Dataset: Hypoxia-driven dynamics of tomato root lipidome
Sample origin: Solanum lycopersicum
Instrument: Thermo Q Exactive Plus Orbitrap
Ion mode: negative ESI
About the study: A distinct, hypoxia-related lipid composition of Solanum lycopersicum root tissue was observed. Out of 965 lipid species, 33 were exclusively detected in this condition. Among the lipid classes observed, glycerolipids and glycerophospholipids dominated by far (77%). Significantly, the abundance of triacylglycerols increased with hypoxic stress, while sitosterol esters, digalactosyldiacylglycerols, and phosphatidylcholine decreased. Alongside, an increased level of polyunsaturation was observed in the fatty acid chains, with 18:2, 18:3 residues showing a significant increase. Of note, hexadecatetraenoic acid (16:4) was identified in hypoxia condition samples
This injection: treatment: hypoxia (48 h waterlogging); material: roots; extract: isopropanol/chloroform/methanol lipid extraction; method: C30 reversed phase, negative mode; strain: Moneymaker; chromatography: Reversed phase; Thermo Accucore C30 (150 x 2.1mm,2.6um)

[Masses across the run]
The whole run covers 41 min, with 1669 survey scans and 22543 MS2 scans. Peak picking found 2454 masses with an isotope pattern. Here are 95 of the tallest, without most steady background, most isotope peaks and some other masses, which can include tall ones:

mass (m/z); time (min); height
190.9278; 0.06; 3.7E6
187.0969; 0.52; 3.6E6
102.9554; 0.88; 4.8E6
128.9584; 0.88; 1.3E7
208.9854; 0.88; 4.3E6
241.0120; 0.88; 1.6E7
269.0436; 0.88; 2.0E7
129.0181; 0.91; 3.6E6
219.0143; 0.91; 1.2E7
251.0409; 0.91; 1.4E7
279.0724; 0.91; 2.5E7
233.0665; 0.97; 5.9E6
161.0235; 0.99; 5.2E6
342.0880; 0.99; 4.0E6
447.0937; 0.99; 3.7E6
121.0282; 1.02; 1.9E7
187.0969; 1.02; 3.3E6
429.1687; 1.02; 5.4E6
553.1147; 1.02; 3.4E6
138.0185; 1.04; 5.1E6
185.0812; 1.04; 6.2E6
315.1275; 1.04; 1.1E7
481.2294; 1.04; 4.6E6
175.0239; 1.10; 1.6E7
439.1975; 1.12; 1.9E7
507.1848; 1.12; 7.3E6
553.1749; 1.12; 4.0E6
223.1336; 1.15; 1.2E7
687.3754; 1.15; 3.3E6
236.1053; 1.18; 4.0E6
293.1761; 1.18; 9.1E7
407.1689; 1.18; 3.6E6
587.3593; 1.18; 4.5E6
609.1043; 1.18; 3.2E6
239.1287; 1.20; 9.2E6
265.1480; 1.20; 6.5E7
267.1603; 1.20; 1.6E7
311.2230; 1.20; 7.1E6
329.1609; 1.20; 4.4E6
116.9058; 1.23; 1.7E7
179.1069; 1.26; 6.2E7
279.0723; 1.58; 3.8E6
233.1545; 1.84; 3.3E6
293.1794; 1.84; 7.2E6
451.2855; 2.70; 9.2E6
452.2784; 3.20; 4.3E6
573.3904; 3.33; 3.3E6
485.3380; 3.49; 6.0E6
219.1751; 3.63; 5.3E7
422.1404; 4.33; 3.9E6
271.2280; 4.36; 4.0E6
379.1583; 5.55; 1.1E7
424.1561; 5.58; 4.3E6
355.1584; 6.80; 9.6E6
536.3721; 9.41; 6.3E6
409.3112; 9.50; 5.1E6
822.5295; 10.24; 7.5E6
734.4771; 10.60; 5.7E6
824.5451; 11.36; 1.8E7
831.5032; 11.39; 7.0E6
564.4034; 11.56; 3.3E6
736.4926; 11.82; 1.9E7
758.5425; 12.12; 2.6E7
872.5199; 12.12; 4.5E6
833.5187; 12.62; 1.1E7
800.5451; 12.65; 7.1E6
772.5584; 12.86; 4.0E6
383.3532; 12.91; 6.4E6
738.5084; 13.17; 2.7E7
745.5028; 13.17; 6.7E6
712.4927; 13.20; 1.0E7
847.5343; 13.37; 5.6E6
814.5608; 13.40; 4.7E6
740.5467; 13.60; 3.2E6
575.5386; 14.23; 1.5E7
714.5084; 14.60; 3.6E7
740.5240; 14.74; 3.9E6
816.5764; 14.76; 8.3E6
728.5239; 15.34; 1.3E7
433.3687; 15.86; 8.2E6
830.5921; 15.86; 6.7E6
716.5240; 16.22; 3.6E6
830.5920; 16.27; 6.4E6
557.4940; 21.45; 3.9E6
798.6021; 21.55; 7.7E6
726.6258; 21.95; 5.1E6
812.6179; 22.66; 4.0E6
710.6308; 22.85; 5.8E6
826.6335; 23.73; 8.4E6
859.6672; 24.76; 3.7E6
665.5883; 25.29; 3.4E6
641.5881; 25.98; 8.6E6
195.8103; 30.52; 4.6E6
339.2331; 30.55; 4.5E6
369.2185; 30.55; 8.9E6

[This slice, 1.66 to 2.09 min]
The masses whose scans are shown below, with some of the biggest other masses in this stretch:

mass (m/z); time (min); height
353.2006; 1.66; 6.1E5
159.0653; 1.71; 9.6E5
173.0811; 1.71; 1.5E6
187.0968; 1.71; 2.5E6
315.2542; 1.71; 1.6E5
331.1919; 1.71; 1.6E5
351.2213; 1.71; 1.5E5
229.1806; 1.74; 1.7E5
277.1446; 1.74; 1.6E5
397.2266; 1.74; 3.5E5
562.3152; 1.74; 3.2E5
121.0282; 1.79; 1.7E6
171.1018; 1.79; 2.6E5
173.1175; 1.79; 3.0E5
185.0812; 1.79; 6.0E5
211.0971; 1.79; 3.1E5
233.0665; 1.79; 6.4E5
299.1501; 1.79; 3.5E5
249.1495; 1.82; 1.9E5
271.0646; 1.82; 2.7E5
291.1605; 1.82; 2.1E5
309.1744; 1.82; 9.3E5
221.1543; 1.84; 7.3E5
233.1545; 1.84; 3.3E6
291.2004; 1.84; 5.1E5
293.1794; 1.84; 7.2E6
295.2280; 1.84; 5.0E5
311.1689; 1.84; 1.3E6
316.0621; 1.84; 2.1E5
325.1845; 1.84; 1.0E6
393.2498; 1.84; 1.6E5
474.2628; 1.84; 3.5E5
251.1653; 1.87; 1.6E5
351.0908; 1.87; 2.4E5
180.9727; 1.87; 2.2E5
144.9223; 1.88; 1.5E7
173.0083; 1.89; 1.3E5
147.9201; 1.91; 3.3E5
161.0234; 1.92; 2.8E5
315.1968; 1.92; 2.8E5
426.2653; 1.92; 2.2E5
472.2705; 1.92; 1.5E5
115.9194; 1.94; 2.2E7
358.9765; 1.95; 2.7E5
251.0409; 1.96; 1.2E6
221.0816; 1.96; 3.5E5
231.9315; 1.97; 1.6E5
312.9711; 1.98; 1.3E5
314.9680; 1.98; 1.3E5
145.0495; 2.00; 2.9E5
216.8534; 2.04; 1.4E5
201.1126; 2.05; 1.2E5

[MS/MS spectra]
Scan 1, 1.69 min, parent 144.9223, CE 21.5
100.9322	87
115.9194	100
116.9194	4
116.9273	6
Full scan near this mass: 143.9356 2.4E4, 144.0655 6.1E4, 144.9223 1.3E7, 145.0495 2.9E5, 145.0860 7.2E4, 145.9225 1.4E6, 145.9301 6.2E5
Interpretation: Reads as inorganic or metal-containing ion.

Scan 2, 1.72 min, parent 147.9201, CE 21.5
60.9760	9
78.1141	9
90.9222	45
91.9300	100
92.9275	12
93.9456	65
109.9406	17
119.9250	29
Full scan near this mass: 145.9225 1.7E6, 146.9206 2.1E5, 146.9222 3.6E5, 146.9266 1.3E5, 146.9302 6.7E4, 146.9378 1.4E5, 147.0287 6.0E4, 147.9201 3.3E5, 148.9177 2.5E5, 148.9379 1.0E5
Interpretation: Reads as inorganic or metal-containing ion.

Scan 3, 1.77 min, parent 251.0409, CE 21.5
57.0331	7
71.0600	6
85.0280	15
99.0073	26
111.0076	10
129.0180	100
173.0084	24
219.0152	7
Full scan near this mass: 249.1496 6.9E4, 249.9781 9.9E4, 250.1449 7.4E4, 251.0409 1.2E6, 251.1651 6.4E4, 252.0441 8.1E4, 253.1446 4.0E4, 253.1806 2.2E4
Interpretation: The ion is C8H11O9-.

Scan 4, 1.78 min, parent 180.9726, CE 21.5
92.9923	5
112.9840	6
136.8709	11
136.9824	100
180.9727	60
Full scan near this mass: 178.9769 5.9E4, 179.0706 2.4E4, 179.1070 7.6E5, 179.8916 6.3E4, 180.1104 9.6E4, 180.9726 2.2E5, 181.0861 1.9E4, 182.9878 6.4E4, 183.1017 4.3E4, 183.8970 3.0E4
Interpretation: Reads as inorganic or metal-containing ion.

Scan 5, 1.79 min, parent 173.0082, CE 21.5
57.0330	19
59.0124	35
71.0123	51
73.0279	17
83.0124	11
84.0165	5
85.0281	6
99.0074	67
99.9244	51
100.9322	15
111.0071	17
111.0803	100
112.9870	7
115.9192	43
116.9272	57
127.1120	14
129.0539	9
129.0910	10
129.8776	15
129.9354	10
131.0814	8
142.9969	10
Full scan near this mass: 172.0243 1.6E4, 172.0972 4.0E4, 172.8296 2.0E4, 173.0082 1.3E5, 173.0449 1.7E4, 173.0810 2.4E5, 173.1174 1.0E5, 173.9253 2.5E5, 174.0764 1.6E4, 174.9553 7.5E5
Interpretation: Tentative composition C6H5O6-. The spectrum may be mixed.

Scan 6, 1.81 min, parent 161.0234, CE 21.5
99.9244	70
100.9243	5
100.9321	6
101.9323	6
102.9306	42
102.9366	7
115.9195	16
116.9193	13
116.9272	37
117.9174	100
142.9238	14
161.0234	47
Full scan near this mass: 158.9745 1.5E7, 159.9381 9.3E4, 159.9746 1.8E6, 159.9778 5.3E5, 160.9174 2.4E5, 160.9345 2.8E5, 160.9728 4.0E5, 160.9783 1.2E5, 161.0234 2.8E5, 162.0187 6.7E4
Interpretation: Reads as inorganic or metal-containing ion. The spectrum may be mixed.

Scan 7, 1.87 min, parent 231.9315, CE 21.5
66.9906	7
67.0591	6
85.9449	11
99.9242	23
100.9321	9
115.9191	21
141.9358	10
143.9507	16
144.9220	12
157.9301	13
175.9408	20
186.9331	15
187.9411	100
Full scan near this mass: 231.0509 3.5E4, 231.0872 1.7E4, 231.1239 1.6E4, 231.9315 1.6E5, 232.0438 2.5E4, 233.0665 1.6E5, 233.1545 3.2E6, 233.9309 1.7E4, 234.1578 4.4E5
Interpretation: Reads as inorganic or metal-containing ion.

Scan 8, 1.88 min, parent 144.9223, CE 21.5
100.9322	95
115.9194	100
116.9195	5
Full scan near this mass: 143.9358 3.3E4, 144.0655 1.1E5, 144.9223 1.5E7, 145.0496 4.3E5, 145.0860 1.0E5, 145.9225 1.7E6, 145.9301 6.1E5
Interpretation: Reads as inorganic or metal-containing ion.

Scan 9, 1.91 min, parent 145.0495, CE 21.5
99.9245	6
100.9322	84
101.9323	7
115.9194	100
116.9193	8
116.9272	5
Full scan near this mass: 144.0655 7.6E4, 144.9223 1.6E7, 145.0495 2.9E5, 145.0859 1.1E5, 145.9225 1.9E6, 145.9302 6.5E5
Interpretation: Reads as inorganic or metal-containing ion. The spectrum may be mixed.

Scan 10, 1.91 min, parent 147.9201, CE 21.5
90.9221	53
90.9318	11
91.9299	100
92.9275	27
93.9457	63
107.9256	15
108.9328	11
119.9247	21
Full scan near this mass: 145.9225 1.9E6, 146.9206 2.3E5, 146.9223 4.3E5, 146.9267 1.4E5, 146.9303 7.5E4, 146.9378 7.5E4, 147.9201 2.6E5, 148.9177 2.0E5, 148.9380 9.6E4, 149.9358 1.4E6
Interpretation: Reads as inorganic or metal-containing ion.

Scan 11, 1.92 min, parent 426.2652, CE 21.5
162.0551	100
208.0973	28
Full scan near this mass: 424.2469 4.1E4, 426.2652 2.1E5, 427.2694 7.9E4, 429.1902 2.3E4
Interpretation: Likely formula C26H37NO4 ([M-H]-, ion C26H36NO4-).
Peak assignments:
  162.0551: C9H8NO2-
  208.0973: C11H14NO3-

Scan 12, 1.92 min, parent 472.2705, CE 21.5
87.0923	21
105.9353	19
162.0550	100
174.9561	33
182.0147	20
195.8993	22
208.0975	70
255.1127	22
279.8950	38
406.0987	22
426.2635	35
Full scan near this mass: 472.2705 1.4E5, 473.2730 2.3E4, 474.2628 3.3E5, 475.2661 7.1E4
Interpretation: Comes out with scan 11, and together they fit one molecule, C26H37NO4, as [M-H]- there and [M+HCOO]- here. That would make the ion C27H38NO6-.

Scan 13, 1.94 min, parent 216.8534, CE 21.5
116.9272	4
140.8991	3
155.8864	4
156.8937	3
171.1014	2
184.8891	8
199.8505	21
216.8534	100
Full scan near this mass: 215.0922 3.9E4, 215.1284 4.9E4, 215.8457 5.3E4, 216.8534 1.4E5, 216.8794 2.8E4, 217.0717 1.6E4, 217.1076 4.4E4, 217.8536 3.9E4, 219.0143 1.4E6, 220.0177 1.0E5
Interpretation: Reads as inorganic or metal-containing ion.

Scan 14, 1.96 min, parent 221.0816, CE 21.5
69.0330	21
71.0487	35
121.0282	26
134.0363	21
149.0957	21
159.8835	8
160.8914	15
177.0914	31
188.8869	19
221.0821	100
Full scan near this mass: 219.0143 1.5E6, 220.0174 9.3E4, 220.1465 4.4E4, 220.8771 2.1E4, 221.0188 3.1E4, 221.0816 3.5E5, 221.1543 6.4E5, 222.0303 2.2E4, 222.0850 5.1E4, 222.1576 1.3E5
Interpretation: [M-H]- of C12H14O4; best candidate, uncertain: Monobutyl phthalate, CCCCOC(=O)c1ccccc1C(=O)O. The spectrum may be mixed.

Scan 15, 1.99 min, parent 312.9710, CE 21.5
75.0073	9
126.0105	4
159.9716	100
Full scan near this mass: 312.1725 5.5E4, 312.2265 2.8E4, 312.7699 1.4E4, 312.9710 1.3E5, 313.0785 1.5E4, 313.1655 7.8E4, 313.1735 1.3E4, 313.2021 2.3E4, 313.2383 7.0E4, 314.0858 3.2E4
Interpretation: [M-H]- of C13H9Cl3N2O, probably Triclocarban, O=C(Nc1ccc(Cl)cc1)Nc1ccc(Cl)c(Cl)c1. Class: Benzene and substituted derivatives. The spectrum may be mixed.
Peak assignments:
  159.9716: C6H4Cl2N- (piece *Nc1ccc(Cl)c(Cl)c1)
Structure candidates for C13H9Cl3N2O [M-H]-, most likely first:
  Triclocarban, O=C(Nc1ccc(Cl)cc1)Nc1ccc(Cl)c(Cl)c1, p=0.87
  other, p=0.13

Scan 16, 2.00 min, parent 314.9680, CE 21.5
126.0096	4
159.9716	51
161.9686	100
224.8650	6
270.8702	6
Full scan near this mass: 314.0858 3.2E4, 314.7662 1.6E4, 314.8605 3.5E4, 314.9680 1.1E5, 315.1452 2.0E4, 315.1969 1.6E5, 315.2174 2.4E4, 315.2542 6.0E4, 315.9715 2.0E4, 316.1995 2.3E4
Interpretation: The ion is C13H8Cl3N2O-. What was isolated is the M+2 isotope of that ion. The spectrum may be mixed.

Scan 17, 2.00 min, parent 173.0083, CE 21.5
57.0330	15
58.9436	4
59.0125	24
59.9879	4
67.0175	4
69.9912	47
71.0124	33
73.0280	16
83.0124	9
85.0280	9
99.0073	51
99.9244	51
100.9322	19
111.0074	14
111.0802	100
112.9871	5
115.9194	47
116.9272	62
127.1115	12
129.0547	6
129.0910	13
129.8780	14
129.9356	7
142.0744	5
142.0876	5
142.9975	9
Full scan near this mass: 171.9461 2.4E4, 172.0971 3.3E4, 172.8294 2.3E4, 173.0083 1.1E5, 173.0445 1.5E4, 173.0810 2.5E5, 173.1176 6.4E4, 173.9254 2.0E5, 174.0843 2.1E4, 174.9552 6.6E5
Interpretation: Tentative composition C6H5O6-. The spectrum may be mixed.

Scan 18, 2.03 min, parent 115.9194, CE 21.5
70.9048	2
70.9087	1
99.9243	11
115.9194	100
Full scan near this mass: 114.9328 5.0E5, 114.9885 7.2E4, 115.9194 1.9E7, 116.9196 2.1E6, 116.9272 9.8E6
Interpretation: Reads as inorganic or metal-containing ion. A better scan would help confirm this.

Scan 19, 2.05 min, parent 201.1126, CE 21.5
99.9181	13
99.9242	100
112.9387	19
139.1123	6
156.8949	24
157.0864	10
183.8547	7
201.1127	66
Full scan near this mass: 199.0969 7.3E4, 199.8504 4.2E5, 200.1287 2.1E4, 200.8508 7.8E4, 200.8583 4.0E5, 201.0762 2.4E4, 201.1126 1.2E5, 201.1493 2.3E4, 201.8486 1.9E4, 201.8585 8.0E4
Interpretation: Tentative composition C10H17O4-. A better scan would help confirm this. The spectrum may be mixed.

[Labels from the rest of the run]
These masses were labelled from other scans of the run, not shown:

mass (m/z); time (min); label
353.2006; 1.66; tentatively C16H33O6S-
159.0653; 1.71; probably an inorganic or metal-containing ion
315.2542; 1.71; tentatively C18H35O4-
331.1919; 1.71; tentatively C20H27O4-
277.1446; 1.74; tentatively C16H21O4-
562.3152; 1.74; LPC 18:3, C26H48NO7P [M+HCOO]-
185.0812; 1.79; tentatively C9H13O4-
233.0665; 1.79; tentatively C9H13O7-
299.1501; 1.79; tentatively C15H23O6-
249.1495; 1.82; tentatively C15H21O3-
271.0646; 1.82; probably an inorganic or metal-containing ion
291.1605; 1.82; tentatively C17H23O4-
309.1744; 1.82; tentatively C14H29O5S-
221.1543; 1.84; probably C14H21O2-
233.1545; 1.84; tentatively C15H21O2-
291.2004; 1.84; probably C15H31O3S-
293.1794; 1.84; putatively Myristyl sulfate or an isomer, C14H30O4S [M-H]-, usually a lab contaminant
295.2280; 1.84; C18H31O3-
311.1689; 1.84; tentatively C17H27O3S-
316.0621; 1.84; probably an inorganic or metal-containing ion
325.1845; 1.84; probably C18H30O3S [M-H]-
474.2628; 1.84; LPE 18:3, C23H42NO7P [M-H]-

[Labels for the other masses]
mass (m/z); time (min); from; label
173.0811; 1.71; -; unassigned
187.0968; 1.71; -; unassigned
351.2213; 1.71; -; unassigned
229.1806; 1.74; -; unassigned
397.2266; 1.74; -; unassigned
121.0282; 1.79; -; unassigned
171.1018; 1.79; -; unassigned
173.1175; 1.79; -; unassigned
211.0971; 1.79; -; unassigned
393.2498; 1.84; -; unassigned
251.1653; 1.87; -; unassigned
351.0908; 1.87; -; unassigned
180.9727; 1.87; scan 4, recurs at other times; probably an inorganic or metal-containing ion (perhaps background, or a peak's tail)
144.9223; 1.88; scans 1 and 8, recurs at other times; probably an inorganic or metal-containing ion (perhaps background, or a peak's tail)
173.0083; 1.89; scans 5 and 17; tentatively C6H5O6- (the spectrum may be mixed)
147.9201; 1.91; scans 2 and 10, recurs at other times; probably an inorganic or metal-containing ion (perhaps background, or a peak's tail)
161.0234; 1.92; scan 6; probably an inorganic or metal-containing ion
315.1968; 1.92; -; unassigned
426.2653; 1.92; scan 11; probably C26H37NO4 [M-H]-
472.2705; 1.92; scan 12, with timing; probably [M+HCOO]- of the molecule that gives 426.2653 (C26H37NO4)
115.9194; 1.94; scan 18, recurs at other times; probably an inorganic or metal-containing ion (perhaps background, or a peak's tail)
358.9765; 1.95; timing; probably [M+HCOO]- of the molecule that gives 312.9711 (likely Triclocarban), usually a lab contaminant
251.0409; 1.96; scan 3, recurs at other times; probably C8H11O9- (perhaps background, or a peak's tail)
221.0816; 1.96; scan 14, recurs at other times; tentatively Monobutyl phthalate, C12H14O4 [M-H]- (the spectrum may be mixed), usually a lab contaminant (perhaps background, or a peak's tail)
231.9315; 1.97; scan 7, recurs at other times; probably an inorganic or metal-containing ion (perhaps background, or a peak's tail)
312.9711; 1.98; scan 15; likely Triclocarban, C13H9Cl3N2O [M-H]- (the spectrum may be mixed), usually a lab contaminant
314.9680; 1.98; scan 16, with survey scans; probably an isotope peak of 312.9711
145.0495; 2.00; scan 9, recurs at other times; probably an inorganic or metal-containing ion (perhaps background, or a peak's tail)
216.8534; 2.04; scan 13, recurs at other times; probably an inorganic or metal-containing ion (perhaps background, or a peak's tail)
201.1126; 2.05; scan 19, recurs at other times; tentatively C10H17O4- (the spectrum may be mixed) (perhaps background, or a peak's tail)

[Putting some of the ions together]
- At 1.92 min, 2 masses probably come from one molecule, C26H37NO4: 426.2653 [M-H]- and 472.2705 [M+HCOO]-.
- At 1.98 min, 2 masses probably come from one molecule, likely Triclocarban (C13H9Cl3N2O), usually a lab contaminant: 312.9711 [M-H]- and 358.9765 [M+HCOO]-.